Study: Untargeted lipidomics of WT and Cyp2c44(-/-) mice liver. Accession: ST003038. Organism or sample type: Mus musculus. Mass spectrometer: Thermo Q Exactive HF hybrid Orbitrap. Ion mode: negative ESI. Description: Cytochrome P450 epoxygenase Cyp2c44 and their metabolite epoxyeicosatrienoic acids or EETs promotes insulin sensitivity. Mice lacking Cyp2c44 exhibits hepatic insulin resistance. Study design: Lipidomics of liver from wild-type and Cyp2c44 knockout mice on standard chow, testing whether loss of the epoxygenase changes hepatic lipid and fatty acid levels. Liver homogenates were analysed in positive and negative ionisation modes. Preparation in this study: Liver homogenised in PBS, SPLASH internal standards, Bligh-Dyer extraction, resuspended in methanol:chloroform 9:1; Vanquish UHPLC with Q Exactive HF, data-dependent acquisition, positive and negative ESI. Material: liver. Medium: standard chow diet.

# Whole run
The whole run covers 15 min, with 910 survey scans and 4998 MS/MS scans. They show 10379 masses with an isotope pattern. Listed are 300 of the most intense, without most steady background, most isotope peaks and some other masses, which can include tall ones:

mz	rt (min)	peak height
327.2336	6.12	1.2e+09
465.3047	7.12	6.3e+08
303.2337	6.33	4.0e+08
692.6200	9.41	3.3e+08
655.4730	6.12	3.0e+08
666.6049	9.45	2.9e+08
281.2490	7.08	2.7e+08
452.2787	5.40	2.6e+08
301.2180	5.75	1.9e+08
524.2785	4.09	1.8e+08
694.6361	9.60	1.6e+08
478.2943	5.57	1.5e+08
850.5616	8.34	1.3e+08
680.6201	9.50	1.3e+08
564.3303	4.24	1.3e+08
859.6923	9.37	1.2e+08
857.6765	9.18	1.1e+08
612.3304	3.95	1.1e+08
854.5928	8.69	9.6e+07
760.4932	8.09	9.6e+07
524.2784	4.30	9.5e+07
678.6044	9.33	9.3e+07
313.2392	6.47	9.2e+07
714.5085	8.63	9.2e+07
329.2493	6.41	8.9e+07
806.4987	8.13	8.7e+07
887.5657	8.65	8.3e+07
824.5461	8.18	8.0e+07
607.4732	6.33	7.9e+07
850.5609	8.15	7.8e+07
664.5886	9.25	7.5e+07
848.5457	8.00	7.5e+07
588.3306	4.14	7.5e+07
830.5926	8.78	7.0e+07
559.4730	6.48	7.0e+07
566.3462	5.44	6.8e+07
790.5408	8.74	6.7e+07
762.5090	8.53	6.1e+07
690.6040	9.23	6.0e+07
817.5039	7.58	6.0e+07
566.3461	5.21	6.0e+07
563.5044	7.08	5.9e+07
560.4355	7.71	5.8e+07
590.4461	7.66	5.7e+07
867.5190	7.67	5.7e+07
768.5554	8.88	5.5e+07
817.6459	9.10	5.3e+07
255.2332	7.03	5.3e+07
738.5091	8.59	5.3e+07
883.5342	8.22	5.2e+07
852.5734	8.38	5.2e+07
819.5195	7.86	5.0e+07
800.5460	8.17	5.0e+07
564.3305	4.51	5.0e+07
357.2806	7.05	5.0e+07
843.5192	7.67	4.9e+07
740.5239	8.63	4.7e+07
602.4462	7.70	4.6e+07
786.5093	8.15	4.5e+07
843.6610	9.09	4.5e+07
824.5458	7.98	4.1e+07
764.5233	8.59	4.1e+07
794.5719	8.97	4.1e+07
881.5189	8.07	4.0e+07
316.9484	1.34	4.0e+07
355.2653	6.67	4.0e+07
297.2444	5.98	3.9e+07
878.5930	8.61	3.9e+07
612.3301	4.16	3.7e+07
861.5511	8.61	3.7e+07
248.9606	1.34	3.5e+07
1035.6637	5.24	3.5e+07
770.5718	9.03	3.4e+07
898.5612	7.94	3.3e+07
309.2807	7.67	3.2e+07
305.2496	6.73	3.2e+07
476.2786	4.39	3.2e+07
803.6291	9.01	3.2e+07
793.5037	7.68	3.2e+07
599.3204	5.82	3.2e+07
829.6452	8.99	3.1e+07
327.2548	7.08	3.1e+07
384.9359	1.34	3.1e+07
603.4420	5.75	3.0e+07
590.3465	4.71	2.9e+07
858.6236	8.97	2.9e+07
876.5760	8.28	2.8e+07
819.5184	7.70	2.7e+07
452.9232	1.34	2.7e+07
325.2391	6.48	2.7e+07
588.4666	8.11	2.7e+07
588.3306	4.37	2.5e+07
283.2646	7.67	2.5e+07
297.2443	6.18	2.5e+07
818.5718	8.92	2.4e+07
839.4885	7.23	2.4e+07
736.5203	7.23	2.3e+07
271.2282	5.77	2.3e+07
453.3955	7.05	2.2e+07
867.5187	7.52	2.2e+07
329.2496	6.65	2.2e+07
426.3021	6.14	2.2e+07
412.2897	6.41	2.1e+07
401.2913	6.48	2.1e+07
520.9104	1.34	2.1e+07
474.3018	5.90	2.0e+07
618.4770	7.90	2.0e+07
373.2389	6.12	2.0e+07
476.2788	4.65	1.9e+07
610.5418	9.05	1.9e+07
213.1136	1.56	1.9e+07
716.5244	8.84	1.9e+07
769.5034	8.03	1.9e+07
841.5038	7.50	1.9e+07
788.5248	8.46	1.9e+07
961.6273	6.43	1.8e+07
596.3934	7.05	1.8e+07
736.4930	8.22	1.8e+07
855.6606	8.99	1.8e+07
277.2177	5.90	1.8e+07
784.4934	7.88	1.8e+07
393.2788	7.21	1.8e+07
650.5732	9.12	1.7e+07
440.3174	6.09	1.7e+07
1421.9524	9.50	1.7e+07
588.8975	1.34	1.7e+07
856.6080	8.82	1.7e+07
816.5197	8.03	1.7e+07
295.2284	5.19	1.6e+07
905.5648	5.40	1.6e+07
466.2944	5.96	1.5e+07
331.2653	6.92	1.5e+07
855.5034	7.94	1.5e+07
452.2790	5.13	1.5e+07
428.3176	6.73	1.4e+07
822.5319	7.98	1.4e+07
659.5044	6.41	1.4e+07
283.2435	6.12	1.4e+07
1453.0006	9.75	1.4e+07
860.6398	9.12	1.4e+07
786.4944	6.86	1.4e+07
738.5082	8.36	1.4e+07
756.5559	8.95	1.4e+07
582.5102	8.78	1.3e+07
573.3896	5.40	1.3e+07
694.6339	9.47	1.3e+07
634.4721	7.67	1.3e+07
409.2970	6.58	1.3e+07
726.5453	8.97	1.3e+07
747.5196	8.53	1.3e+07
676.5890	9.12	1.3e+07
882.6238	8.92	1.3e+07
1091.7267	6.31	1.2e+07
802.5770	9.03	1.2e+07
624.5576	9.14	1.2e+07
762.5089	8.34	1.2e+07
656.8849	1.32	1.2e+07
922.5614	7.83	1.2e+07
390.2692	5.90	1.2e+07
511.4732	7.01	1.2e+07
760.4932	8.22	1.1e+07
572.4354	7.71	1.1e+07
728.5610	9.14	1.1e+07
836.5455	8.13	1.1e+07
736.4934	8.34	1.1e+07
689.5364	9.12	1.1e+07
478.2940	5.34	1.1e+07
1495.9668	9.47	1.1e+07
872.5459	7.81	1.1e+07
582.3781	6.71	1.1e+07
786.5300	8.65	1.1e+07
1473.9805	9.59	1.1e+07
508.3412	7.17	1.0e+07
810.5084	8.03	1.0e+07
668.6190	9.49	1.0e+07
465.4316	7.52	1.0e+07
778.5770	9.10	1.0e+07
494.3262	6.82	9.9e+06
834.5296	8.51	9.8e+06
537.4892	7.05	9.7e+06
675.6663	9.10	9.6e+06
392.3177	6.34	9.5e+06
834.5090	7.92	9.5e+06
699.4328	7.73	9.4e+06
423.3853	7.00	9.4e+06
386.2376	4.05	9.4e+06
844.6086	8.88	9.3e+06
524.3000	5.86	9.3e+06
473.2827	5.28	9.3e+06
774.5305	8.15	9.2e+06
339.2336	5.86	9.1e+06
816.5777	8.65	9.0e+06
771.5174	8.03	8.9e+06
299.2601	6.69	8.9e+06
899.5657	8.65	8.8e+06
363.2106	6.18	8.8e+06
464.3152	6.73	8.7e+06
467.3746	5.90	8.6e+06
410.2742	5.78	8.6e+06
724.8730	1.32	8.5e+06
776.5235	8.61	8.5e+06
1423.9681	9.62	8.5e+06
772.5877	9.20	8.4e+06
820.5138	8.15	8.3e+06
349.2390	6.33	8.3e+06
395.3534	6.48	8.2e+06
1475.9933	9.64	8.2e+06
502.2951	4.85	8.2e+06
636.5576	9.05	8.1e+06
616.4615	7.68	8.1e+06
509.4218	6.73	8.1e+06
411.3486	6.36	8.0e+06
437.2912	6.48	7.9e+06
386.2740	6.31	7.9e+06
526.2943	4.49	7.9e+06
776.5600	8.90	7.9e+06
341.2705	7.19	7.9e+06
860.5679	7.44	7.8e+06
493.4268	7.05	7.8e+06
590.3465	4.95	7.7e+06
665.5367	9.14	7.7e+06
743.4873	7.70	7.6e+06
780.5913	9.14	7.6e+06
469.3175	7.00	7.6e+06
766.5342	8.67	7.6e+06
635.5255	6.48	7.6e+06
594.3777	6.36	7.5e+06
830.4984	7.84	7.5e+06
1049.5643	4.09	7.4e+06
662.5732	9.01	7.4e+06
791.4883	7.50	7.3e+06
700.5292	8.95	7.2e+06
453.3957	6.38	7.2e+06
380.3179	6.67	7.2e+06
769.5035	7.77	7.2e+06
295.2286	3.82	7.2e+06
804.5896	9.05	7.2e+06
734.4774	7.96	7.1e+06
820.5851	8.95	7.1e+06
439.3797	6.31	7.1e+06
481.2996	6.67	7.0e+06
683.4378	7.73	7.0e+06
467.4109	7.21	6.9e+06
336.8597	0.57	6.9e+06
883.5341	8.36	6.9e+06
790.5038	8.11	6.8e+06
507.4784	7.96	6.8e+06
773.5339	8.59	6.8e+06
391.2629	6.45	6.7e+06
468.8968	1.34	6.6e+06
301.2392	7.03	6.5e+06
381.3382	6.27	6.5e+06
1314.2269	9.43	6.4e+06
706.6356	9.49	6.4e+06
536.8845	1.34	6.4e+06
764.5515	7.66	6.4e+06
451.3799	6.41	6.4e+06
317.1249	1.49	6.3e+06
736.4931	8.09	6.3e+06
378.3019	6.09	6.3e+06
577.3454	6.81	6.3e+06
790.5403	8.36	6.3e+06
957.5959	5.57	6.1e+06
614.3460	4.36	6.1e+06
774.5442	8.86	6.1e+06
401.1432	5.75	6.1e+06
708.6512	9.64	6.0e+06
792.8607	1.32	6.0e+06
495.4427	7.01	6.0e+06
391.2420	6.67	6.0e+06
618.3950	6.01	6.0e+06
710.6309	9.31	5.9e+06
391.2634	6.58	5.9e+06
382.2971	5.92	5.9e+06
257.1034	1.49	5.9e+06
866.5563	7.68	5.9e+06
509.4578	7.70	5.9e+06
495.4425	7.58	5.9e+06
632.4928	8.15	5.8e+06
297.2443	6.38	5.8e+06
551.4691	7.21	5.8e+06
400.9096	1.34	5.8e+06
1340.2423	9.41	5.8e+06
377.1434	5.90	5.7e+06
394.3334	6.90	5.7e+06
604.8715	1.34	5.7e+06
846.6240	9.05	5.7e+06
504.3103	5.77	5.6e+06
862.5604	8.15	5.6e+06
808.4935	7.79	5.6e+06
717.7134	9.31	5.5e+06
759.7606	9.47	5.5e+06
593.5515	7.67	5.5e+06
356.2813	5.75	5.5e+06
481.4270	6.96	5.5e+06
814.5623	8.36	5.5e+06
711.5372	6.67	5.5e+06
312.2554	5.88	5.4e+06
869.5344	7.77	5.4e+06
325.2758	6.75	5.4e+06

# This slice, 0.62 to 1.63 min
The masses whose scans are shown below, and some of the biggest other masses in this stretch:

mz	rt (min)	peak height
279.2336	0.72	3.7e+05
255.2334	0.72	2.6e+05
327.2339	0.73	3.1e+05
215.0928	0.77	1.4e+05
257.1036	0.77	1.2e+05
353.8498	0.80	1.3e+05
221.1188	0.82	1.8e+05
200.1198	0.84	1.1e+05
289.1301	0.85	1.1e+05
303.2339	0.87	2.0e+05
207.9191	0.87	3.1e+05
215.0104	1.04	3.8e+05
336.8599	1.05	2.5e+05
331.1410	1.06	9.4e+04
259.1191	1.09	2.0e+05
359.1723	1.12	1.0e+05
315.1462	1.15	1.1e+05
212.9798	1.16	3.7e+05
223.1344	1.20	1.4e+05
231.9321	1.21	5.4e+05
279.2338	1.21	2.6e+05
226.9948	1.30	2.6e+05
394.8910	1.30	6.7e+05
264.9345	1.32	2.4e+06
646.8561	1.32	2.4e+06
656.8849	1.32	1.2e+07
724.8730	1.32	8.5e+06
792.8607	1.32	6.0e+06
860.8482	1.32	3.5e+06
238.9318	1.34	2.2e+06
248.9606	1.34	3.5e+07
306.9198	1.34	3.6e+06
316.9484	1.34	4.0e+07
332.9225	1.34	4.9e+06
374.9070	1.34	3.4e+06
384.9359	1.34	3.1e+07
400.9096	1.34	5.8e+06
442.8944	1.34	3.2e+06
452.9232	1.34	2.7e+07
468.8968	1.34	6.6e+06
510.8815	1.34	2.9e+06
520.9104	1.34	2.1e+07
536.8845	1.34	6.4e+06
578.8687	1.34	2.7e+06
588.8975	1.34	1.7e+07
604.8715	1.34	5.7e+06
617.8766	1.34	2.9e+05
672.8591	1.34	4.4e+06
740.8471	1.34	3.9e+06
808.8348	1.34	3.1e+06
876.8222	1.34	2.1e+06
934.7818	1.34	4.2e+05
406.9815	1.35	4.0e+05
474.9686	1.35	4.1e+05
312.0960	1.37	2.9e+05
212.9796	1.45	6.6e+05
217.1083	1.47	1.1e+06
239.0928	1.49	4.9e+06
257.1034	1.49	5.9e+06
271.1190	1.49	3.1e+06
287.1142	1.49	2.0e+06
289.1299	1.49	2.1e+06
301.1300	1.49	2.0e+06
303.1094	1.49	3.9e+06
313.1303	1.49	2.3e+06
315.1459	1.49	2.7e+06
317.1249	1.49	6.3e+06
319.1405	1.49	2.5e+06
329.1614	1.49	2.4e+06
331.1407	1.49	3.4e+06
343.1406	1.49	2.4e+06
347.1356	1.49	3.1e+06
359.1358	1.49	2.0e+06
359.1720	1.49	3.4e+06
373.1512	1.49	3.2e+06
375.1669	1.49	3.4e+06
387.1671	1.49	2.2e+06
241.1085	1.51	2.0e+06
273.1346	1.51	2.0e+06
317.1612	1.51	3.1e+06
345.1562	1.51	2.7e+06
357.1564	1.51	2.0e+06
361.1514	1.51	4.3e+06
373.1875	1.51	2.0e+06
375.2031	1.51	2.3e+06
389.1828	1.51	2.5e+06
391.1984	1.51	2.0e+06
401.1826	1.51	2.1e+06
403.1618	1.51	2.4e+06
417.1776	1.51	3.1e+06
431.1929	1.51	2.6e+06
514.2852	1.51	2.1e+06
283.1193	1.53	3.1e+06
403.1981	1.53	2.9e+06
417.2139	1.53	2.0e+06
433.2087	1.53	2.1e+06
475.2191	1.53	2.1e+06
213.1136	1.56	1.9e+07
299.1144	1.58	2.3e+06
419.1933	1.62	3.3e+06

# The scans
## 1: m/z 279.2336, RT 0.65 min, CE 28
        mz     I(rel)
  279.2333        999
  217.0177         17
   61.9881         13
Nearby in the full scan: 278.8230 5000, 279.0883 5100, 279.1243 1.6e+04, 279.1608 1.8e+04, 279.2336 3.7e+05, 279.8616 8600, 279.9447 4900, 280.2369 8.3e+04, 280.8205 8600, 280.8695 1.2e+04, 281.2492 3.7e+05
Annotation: Best ion formula, uncertain: C18H31O2-. A better scan would help confirm this.

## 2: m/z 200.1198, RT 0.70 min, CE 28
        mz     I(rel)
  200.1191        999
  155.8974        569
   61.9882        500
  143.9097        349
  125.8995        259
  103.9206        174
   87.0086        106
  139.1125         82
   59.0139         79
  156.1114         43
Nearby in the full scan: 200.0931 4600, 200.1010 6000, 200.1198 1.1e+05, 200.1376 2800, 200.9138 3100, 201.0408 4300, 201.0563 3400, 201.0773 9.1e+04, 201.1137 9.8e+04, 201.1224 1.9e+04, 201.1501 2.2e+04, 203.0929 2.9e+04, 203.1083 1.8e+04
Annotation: No confident match or formula.

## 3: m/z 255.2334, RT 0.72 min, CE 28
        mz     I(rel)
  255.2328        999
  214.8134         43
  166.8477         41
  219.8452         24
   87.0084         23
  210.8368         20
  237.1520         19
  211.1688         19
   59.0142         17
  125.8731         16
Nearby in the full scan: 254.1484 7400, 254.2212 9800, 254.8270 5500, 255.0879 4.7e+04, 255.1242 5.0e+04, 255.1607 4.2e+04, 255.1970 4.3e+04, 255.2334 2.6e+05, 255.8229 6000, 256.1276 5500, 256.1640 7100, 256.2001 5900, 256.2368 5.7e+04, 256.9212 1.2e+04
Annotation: Best ion formula, uncertain: C16H31O2-.

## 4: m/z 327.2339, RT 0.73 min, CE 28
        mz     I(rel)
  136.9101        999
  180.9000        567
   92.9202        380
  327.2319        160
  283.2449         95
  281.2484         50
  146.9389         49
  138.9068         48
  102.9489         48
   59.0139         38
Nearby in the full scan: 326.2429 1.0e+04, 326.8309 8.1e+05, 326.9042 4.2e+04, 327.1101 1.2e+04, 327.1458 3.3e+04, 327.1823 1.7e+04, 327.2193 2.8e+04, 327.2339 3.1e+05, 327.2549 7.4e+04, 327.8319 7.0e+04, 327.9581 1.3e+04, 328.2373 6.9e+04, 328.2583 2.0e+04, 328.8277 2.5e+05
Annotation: Best ion formula, uncertain: C22H31O2-. Much of the strong signal is not assigned to this ion. The spectrum may be mixed.

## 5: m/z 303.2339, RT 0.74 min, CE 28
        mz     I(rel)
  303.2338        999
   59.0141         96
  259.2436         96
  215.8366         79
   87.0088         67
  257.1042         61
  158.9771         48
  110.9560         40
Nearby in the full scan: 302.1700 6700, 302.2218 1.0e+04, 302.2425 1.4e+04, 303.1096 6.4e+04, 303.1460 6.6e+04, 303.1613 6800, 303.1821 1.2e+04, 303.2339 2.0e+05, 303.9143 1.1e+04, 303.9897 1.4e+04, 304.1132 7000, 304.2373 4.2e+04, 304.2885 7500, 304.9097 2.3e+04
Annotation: Best ion formula, uncertain: C20H31O2-. A better scan would help confirm this.

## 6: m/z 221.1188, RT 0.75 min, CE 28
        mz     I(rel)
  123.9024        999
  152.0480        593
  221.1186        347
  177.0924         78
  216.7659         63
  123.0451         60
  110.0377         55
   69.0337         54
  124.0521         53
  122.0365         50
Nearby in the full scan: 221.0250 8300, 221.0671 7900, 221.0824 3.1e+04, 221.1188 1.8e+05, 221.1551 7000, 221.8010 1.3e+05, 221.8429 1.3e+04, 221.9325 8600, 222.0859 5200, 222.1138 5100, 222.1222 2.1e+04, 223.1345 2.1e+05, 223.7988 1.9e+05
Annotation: Composition C13H17O3-; not identified further. Much of the strong signal is not assigned to this ion. The spectrum may be mixed.

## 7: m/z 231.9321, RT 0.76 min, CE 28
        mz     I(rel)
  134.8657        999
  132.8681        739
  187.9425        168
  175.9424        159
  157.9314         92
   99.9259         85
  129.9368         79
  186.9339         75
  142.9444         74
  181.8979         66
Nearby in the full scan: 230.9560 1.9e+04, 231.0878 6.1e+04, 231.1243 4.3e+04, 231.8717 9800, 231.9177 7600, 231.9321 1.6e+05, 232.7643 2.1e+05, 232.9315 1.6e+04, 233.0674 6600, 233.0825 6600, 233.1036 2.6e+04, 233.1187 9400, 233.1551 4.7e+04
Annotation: Reads as inorganic or metal-containing ion.

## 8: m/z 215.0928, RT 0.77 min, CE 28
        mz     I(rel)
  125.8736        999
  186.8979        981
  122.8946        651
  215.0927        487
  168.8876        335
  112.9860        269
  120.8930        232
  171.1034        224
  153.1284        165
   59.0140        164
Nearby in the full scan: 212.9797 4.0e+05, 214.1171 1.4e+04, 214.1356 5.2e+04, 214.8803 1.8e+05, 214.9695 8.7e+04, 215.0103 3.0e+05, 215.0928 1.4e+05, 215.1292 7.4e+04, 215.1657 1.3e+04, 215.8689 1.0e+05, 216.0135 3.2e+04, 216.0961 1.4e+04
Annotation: Best ion formula, uncertain: C10H15O5-. This spectrum alone may not be enough to confirm it. The spectrum may be mixed.

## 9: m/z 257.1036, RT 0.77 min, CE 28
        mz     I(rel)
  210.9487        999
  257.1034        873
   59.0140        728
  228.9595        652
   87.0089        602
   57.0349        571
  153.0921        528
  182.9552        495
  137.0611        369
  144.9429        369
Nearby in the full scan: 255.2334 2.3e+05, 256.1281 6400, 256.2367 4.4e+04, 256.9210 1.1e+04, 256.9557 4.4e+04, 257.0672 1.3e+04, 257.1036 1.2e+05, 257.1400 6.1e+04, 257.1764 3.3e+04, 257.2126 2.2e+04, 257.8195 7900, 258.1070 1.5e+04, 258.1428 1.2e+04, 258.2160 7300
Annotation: Best ion formula, uncertain: C12H17O6-. This spectrum alone may not be enough to confirm it. The spectrum may be mixed.

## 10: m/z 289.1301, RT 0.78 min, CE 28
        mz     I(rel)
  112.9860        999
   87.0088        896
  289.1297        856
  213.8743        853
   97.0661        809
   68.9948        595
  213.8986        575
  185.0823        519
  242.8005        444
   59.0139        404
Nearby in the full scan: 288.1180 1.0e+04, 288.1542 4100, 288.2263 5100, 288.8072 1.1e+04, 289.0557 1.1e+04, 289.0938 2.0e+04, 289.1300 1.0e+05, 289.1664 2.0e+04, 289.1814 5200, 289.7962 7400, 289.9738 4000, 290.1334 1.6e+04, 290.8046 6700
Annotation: Best ion formula, uncertain: C13H21O7-. A better scan would help confirm this. Much of the strong signal is not assigned to this ion.

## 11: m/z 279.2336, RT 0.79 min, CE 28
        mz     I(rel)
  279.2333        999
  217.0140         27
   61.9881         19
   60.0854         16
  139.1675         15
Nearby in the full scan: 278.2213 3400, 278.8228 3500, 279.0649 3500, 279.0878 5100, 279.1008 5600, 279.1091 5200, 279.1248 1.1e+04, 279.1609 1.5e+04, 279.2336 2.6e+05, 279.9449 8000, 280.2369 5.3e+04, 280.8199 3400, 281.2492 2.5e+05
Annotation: Best ion formula, uncertain: C18H31O2-.

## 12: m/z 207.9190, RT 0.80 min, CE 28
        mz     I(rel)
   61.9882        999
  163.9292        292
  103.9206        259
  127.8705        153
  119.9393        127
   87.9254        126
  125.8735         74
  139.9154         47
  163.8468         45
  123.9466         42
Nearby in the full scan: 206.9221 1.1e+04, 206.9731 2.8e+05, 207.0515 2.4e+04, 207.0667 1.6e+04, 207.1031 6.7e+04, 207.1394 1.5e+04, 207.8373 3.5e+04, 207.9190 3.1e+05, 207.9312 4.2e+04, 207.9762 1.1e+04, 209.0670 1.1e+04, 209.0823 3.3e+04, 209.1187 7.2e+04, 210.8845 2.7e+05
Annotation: Reads as inorganic or metal-containing ion.

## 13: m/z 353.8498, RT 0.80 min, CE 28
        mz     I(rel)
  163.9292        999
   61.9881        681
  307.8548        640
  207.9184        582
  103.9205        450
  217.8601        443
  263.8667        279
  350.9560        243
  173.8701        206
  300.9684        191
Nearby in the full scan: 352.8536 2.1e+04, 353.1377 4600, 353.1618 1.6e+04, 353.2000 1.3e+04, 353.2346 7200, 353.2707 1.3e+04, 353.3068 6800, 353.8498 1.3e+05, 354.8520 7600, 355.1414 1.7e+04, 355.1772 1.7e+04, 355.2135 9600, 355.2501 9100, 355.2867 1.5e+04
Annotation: Reads as inorganic or metal-containing ion.

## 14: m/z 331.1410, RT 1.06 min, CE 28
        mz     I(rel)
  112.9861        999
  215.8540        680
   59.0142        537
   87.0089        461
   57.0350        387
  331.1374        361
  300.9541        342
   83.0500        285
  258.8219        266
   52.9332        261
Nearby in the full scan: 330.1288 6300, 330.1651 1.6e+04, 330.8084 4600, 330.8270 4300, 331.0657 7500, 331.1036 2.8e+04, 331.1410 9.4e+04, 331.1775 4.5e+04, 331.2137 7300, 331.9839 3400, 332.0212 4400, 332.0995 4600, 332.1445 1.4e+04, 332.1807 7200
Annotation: Best ion formula, uncertain: C15H23O8-. This ion alone may not settle the call. The spectrum may be mixed.

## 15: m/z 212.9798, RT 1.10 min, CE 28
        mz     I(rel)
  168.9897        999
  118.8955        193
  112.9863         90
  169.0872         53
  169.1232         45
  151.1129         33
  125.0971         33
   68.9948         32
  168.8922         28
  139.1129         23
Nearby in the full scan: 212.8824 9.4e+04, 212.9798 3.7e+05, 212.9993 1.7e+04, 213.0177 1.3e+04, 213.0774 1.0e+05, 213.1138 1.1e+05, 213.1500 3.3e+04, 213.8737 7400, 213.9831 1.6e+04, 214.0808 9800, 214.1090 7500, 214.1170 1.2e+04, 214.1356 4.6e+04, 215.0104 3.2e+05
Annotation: Likely PFBA, O=C(O)C(F)(F)C(F)(F)C(F)(F)F (C4HF7O2, [M-H]-). Likely class: Alkyl halides. The spectrum may be mixed.
Fragment ions: 168.9897 C3F7- loss of CO2; 112.9863 C2F3O2- loss of C2F4
Structure candidates for C4HF7O2 [M-H]-, most likely first: PFBA, O=C(O)C(F)(F)C(F)(F)C(F)(F)F (81%); 2,3,3,3-tetrafluoro-2-(trifluoromethyl)propanoic acid, O=C(O)C(F)(C(F)(F)F)C(F)(F)F (8%); not listed (11%)

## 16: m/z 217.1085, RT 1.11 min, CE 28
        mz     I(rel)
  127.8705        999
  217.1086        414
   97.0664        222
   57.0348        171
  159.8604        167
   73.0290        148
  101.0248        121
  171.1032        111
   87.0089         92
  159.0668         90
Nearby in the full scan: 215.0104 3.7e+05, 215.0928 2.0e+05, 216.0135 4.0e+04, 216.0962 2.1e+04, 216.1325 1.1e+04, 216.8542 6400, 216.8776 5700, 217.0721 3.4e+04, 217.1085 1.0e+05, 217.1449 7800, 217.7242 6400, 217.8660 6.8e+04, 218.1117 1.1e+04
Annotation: Composition C10H17O5-; not identified further.

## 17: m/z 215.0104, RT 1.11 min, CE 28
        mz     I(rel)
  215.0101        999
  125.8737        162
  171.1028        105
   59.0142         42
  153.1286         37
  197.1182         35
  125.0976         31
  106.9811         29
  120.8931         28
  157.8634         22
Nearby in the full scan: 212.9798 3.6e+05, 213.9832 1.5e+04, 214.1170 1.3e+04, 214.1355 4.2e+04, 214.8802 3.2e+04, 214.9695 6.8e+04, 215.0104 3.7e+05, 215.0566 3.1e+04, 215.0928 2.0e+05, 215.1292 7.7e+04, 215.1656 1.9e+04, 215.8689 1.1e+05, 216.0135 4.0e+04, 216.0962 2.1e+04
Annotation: Best ion formula, uncertain: C10H3N2O4-. This spectrum alone may not be enough to confirm it. The spectrum may be mixed.

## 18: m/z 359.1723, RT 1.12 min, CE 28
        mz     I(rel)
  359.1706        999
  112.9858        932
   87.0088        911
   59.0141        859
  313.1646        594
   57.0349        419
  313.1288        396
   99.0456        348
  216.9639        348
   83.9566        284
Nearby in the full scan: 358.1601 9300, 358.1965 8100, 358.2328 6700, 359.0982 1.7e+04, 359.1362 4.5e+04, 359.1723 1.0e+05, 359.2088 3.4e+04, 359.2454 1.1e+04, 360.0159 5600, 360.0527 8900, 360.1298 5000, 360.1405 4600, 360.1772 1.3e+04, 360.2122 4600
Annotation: Best ion formula, uncertain: C17H27O8-. The spectrum may be mixed.
Fragment ions: 359.1706 precursor; 313.1288 C15H21O7- loss of C2H6O; 99.0456 C5H7O2-; 87.0088 C3H3O3-; 59.0141 C2H3O2-; 57.0349 C3H5O-

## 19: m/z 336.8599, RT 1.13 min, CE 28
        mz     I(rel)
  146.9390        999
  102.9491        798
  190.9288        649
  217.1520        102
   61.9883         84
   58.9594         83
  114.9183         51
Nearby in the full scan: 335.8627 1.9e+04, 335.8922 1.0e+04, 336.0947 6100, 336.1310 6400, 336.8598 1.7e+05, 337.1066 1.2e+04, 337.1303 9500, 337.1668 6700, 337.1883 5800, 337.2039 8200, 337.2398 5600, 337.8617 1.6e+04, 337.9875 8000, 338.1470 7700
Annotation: Reads as inorganic or metal-containing ion.

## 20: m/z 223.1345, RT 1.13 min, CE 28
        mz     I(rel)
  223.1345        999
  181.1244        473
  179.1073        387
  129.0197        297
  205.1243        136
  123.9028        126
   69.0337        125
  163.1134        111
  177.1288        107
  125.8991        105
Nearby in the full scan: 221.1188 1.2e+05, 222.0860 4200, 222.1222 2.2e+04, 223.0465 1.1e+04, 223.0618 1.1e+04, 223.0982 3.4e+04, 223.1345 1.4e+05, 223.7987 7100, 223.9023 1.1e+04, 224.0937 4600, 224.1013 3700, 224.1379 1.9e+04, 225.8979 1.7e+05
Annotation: Composition C13H19O3-; not identified further. A better scan would help confirm this.
Fragment ions: 223.1345 precursor; 205.1243 C13H17O2- loss of H2O; 181.1244 C11H17O2- loss of C2H2O; 179.1073 C11H15O2- loss of C2H4O; 177.1288 C12H17O- loss of CH2O2; 163.1134 C11H15O- loss of C2H4O2; 69.0337 C4H5O-

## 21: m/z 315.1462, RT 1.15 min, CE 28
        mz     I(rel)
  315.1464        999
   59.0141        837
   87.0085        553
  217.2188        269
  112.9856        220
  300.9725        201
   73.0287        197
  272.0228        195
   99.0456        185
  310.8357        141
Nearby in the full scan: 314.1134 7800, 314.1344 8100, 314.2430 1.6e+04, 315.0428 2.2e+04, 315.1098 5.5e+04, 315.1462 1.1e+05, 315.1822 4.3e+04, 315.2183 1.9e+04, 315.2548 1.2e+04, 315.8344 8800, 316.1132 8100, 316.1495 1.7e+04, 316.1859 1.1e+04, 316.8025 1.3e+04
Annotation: Fragments with one fitting formula: 99.0456 C5H7O2-, 87.0085 C3H3O3-, 59.0141 C2H3O2-. The spectrum may be mixed.

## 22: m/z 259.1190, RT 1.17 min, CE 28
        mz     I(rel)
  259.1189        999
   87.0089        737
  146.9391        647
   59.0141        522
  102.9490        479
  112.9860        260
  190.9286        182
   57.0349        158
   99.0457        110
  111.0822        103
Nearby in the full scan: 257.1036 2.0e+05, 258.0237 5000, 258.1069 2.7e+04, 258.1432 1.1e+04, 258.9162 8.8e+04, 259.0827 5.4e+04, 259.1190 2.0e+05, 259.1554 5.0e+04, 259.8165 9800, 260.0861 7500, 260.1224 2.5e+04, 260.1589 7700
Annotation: Best ion formula, uncertain: C12H19O6-. This spectrum alone may not be enough to confirm it. The spectrum may be mixed.
Fragment ions: 259.1189 precursor; 111.0822 C7H11O-; 99.0457 C5H7O2-; 87.0089 C3H3O3-; 59.0141 C2H3O2-; 57.0349 C3H5O-

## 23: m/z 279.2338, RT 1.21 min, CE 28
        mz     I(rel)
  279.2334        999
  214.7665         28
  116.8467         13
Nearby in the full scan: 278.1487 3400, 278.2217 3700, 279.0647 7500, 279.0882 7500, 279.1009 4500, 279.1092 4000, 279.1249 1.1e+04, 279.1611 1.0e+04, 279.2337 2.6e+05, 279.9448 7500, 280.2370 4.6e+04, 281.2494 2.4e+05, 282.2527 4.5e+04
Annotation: Composition C18H31O2-; not identified further. A better scan would help confirm this.

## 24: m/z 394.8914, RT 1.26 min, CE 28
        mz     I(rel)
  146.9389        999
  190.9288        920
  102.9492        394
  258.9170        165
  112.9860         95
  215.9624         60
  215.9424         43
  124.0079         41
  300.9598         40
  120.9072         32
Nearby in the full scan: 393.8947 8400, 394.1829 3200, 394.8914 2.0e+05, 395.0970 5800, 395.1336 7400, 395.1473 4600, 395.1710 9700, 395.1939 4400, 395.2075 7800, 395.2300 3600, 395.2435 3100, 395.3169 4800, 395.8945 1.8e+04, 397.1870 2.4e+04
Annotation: Reads as inorganic or metal-containing ion.

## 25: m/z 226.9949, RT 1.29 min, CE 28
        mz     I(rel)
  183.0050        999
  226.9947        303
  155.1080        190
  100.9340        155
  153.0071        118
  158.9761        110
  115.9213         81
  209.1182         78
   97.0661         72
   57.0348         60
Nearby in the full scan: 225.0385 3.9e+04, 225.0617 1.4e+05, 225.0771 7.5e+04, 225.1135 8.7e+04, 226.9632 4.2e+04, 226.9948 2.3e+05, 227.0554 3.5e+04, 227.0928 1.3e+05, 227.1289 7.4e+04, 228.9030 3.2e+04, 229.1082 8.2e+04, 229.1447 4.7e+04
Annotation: Tentatively 3,5-Dinitrosalicylic acid, O=C(O)c1cc([N+](=O)[O-])cc([N+](=O)[O-])c1O (C7H4N2O7, [M-H]-). The spectrum may be mixed.
Structure candidates for C7H4N2O7 [M-H]-, most likely first: 3,5-Dinitrosalicylic acid, O=C(O)c1cc([N+](=O)[O-])cc([N+](=O)[O-])c1O (58%); 4-hydroxy-3,5-dinitrobenzoic acid, O=C(O)c1cc([N+](=O)[O-])c(O)c([N+](=O)[O-])c1 (7%); 2-hydroxy-4,6-dinitrobenzoic acid, O=C(O)c1c(O)cc([N+](=O)[O-])cc1[N+](=O)[O-] (4%); not listed (31%)

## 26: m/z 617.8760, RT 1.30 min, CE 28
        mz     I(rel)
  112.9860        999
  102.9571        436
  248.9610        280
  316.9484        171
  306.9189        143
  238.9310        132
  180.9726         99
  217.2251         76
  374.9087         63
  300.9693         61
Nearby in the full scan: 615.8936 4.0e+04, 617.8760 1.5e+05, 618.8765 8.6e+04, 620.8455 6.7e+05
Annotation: Reads as inorganic or metal-containing ion.

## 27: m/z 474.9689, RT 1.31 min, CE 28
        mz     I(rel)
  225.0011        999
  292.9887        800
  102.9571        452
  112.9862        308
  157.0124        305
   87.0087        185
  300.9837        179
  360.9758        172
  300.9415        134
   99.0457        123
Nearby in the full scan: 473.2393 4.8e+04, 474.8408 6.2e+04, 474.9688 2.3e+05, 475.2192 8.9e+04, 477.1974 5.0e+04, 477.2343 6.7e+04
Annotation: Fragments with one fitting formula: 99.0457 C5H7O2-, 87.0087 C3H3O3-.

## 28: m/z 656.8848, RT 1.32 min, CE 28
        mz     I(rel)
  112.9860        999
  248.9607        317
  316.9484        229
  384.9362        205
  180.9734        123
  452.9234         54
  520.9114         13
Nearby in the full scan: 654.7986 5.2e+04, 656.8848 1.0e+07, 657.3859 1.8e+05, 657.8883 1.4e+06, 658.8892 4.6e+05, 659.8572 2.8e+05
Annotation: Reads as inorganic or metal-containing ion.

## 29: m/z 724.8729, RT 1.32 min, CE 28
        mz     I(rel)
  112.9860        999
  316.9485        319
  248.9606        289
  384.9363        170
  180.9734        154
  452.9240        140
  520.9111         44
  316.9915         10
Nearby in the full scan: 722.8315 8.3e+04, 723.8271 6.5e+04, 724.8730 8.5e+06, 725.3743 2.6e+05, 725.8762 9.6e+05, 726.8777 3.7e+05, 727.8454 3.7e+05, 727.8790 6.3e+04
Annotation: Reads as salt cluster ion (C11H7O18F6Na8-).

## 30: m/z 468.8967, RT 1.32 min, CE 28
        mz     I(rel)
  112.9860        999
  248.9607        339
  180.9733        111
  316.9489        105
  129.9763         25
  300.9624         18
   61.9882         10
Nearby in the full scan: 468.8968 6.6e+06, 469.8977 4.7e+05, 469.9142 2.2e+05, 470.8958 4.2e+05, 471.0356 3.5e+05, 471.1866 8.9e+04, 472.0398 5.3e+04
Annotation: Reads as salt cluster ion (C7H3O10F6Na3K-).

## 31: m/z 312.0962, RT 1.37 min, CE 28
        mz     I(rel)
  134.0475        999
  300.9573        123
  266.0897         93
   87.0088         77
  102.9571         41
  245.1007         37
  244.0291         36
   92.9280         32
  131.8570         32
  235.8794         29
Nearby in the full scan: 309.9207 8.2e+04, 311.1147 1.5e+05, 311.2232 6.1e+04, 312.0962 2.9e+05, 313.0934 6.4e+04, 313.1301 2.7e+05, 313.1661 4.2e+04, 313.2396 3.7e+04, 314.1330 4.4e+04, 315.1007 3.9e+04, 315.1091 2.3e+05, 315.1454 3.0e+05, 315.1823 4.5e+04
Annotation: Composition C11H14N5O6-; not identified further. A better scan would help confirm this.
Fragment ions: 266.0897 C10H12N5O4- loss of CH2O2; 134.0475 C5H4N5-; 87.0088 C3H3O3-

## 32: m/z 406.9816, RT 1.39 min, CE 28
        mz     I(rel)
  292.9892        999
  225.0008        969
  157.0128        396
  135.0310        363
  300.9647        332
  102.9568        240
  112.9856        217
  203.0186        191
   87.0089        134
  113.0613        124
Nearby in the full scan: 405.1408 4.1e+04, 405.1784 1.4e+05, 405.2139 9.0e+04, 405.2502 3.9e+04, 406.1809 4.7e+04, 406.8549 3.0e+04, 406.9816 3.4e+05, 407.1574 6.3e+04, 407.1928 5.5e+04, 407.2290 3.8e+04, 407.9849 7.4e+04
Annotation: Fragments with one fitting formula: 113.0613 C6H9O2-, 87.0089 C3H3O3-.

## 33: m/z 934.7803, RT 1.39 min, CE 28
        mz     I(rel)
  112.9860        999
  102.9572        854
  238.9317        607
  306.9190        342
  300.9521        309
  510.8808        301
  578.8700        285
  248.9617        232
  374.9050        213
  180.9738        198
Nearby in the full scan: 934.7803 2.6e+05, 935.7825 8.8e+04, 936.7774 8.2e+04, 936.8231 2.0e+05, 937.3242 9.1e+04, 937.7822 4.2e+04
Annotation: Reads as salt cluster ion (C13H13O26ClNa12K-).

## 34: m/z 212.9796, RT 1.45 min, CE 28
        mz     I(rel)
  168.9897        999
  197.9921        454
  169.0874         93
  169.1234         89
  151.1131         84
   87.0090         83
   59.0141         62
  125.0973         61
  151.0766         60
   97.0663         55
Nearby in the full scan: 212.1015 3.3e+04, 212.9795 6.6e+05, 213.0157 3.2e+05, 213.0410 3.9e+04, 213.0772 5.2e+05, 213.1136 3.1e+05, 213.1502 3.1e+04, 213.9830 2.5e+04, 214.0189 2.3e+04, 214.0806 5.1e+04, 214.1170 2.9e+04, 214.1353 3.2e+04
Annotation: Likely PFBA, O=C(O)C(F)(F)C(F)(F)C(F)(F)F (C4HF7O2, [M-H]-). The spectrum may be mixed.
Fragment ions: 168.9897 C3F7- loss of CO2
Structure candidates for C4HF7O2 [M-H]-, most likely first: PFBA, O=C(O)C(F)(F)C(F)(F)C(F)(F)F (71%); not listed (29%)

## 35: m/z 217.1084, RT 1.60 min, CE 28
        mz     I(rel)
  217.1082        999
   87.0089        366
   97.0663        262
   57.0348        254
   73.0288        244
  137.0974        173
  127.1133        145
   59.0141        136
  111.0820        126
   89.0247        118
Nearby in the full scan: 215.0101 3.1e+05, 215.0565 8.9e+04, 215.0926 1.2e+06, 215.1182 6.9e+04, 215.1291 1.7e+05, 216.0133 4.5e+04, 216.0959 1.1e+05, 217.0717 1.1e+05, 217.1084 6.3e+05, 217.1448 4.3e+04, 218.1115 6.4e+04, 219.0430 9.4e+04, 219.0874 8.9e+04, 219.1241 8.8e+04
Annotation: Composition C10H17O5-; not identified further.
Fragment ions: 217.1082 precursor; 137.0974 C9H13O- loss of CH4O4; 127.1133 C8H15O- loss of C2H2O4; 111.0820 C7H11O-; 97.0663 C6H9O-; 89.0247 C3H5O3-; 87.0089 C3H3O3-; 73.0288 C3H5O2-; 59.0141 C2H3O2-; 57.0348 C3H5O-

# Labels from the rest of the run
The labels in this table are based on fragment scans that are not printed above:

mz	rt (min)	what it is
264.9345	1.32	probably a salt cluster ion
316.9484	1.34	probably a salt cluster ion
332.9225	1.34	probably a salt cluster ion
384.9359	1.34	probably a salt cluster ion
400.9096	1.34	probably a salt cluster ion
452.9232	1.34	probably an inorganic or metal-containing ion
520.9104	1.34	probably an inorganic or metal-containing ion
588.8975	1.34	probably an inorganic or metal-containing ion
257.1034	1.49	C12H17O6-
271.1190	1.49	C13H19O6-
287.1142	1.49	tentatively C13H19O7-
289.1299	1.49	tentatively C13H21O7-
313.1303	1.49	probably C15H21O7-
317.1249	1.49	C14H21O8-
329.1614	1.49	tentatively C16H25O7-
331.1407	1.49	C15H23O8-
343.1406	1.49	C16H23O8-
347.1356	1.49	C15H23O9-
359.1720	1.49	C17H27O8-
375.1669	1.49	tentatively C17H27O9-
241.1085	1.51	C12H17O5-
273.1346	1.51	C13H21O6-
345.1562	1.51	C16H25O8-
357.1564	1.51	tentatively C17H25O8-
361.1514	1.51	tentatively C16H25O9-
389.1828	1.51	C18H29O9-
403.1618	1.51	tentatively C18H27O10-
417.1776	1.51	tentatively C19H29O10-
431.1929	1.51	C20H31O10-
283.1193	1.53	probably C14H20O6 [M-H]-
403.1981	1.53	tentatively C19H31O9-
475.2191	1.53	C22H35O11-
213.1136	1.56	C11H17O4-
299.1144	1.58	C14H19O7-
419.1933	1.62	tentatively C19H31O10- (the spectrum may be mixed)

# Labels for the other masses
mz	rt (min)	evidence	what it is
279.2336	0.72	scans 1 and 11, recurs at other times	tentatively C18H31O2- (perhaps background, or a peak's tail)
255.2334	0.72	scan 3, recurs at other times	tentatively C16H31O2- (perhaps background, or a peak's tail)
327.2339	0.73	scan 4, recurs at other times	tentatively C22H31O2- (the spectrum may be mixed) (perhaps background, or a peak's tail)
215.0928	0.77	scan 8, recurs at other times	tentatively C10H15O5- (the spectrum may be mixed) (perhaps background, or a peak's tail)
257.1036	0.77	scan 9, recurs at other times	tentatively C12H17O6- (the spectrum may be mixed) (perhaps background, or a peak's tail)
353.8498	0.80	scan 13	probably an inorganic or metal-containing ion
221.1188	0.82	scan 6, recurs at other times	probably C13H17O3- (the spectrum may be mixed) (perhaps background, or a peak's tail)
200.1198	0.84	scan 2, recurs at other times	unassigned (perhaps background, or a peak's tail)
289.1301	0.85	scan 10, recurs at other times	tentatively C13H21O7- (the spectrum may be mixed) (perhaps background, or a peak's tail)
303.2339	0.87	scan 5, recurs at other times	tentatively C20H31O2- (perhaps background, or a peak's tail)
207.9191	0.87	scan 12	probably an inorganic or metal-containing ion
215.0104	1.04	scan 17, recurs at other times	tentatively C10H3N2O4- (the spectrum may be mixed) (perhaps background, or a peak's tail)
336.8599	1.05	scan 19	probably an inorganic or metal-containing ion
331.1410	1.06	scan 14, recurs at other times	tentatively C15H23O8- (the spectrum may be mixed) (perhaps background, or a peak's tail)
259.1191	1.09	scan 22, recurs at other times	tentatively C12H19O6- (the spectrum may be mixed) (perhaps background, or a peak's tail)
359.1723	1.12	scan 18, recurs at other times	tentatively C17H27O8- (the spectrum may be mixed) (perhaps background, or a peak's tail)
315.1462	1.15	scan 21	unassigned
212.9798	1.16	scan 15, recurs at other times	likely PFBA, C4HF7O2 [M-H]- (the spectrum may be mixed), usually a lab contaminant (perhaps background, or a peak's tail)
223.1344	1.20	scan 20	probably C13H19O3-
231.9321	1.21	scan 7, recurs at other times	probably an inorganic or metal-containing ion (perhaps background, or a peak's tail)
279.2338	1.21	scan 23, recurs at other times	probably C18H31O2- (perhaps background, or a peak's tail)
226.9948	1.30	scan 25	tentatively 3,5-Dinitrosalicylic acid, C7H4N2O7 [M-H]- (the spectrum may be mixed), usually a lab contaminant
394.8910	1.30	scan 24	probably an inorganic or metal-containing ion
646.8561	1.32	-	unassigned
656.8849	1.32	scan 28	probably an inorganic or metal-containing ion
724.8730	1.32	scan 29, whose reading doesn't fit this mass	unassigned
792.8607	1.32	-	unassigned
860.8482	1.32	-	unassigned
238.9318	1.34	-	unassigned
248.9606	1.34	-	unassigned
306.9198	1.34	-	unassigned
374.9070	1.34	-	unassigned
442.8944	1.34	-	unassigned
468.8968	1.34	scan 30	probably a salt cluster ion
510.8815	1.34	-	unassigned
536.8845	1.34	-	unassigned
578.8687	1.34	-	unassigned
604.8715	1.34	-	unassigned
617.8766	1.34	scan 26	probably an inorganic or metal-containing ion
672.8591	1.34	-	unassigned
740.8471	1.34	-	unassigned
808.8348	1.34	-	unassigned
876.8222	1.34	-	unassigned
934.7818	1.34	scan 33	probably a salt cluster ion
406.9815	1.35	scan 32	unassigned
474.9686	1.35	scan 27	unassigned
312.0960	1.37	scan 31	probably C11H14N5O6-
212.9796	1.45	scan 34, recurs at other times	likely PFBA, C4HF7O2 [M-H]- (the spectrum may be mixed), usually a lab contaminant (perhaps background, or a peak's tail)
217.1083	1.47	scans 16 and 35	probably C10H17O5-
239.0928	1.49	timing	probably [M-H-H2O]- of the molecule that gives 257.1034 (C12H18O6)
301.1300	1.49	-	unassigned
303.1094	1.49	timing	probably [M+HCOO]- of the molecule that gives 257.1034 (C12H18O6)
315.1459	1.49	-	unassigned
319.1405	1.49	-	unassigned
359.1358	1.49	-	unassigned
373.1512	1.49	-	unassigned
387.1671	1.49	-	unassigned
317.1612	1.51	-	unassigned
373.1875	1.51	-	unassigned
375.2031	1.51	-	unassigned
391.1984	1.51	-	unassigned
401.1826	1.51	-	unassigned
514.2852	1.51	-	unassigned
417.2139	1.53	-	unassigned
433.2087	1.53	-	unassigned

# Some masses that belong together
- At 1.49 min, 3 masses probably come from one molecule, C12H18O6: 257.1034 [M-H]-, 303.1094 [M+HCOO]- and 239.0928 [M-H-H2O]-.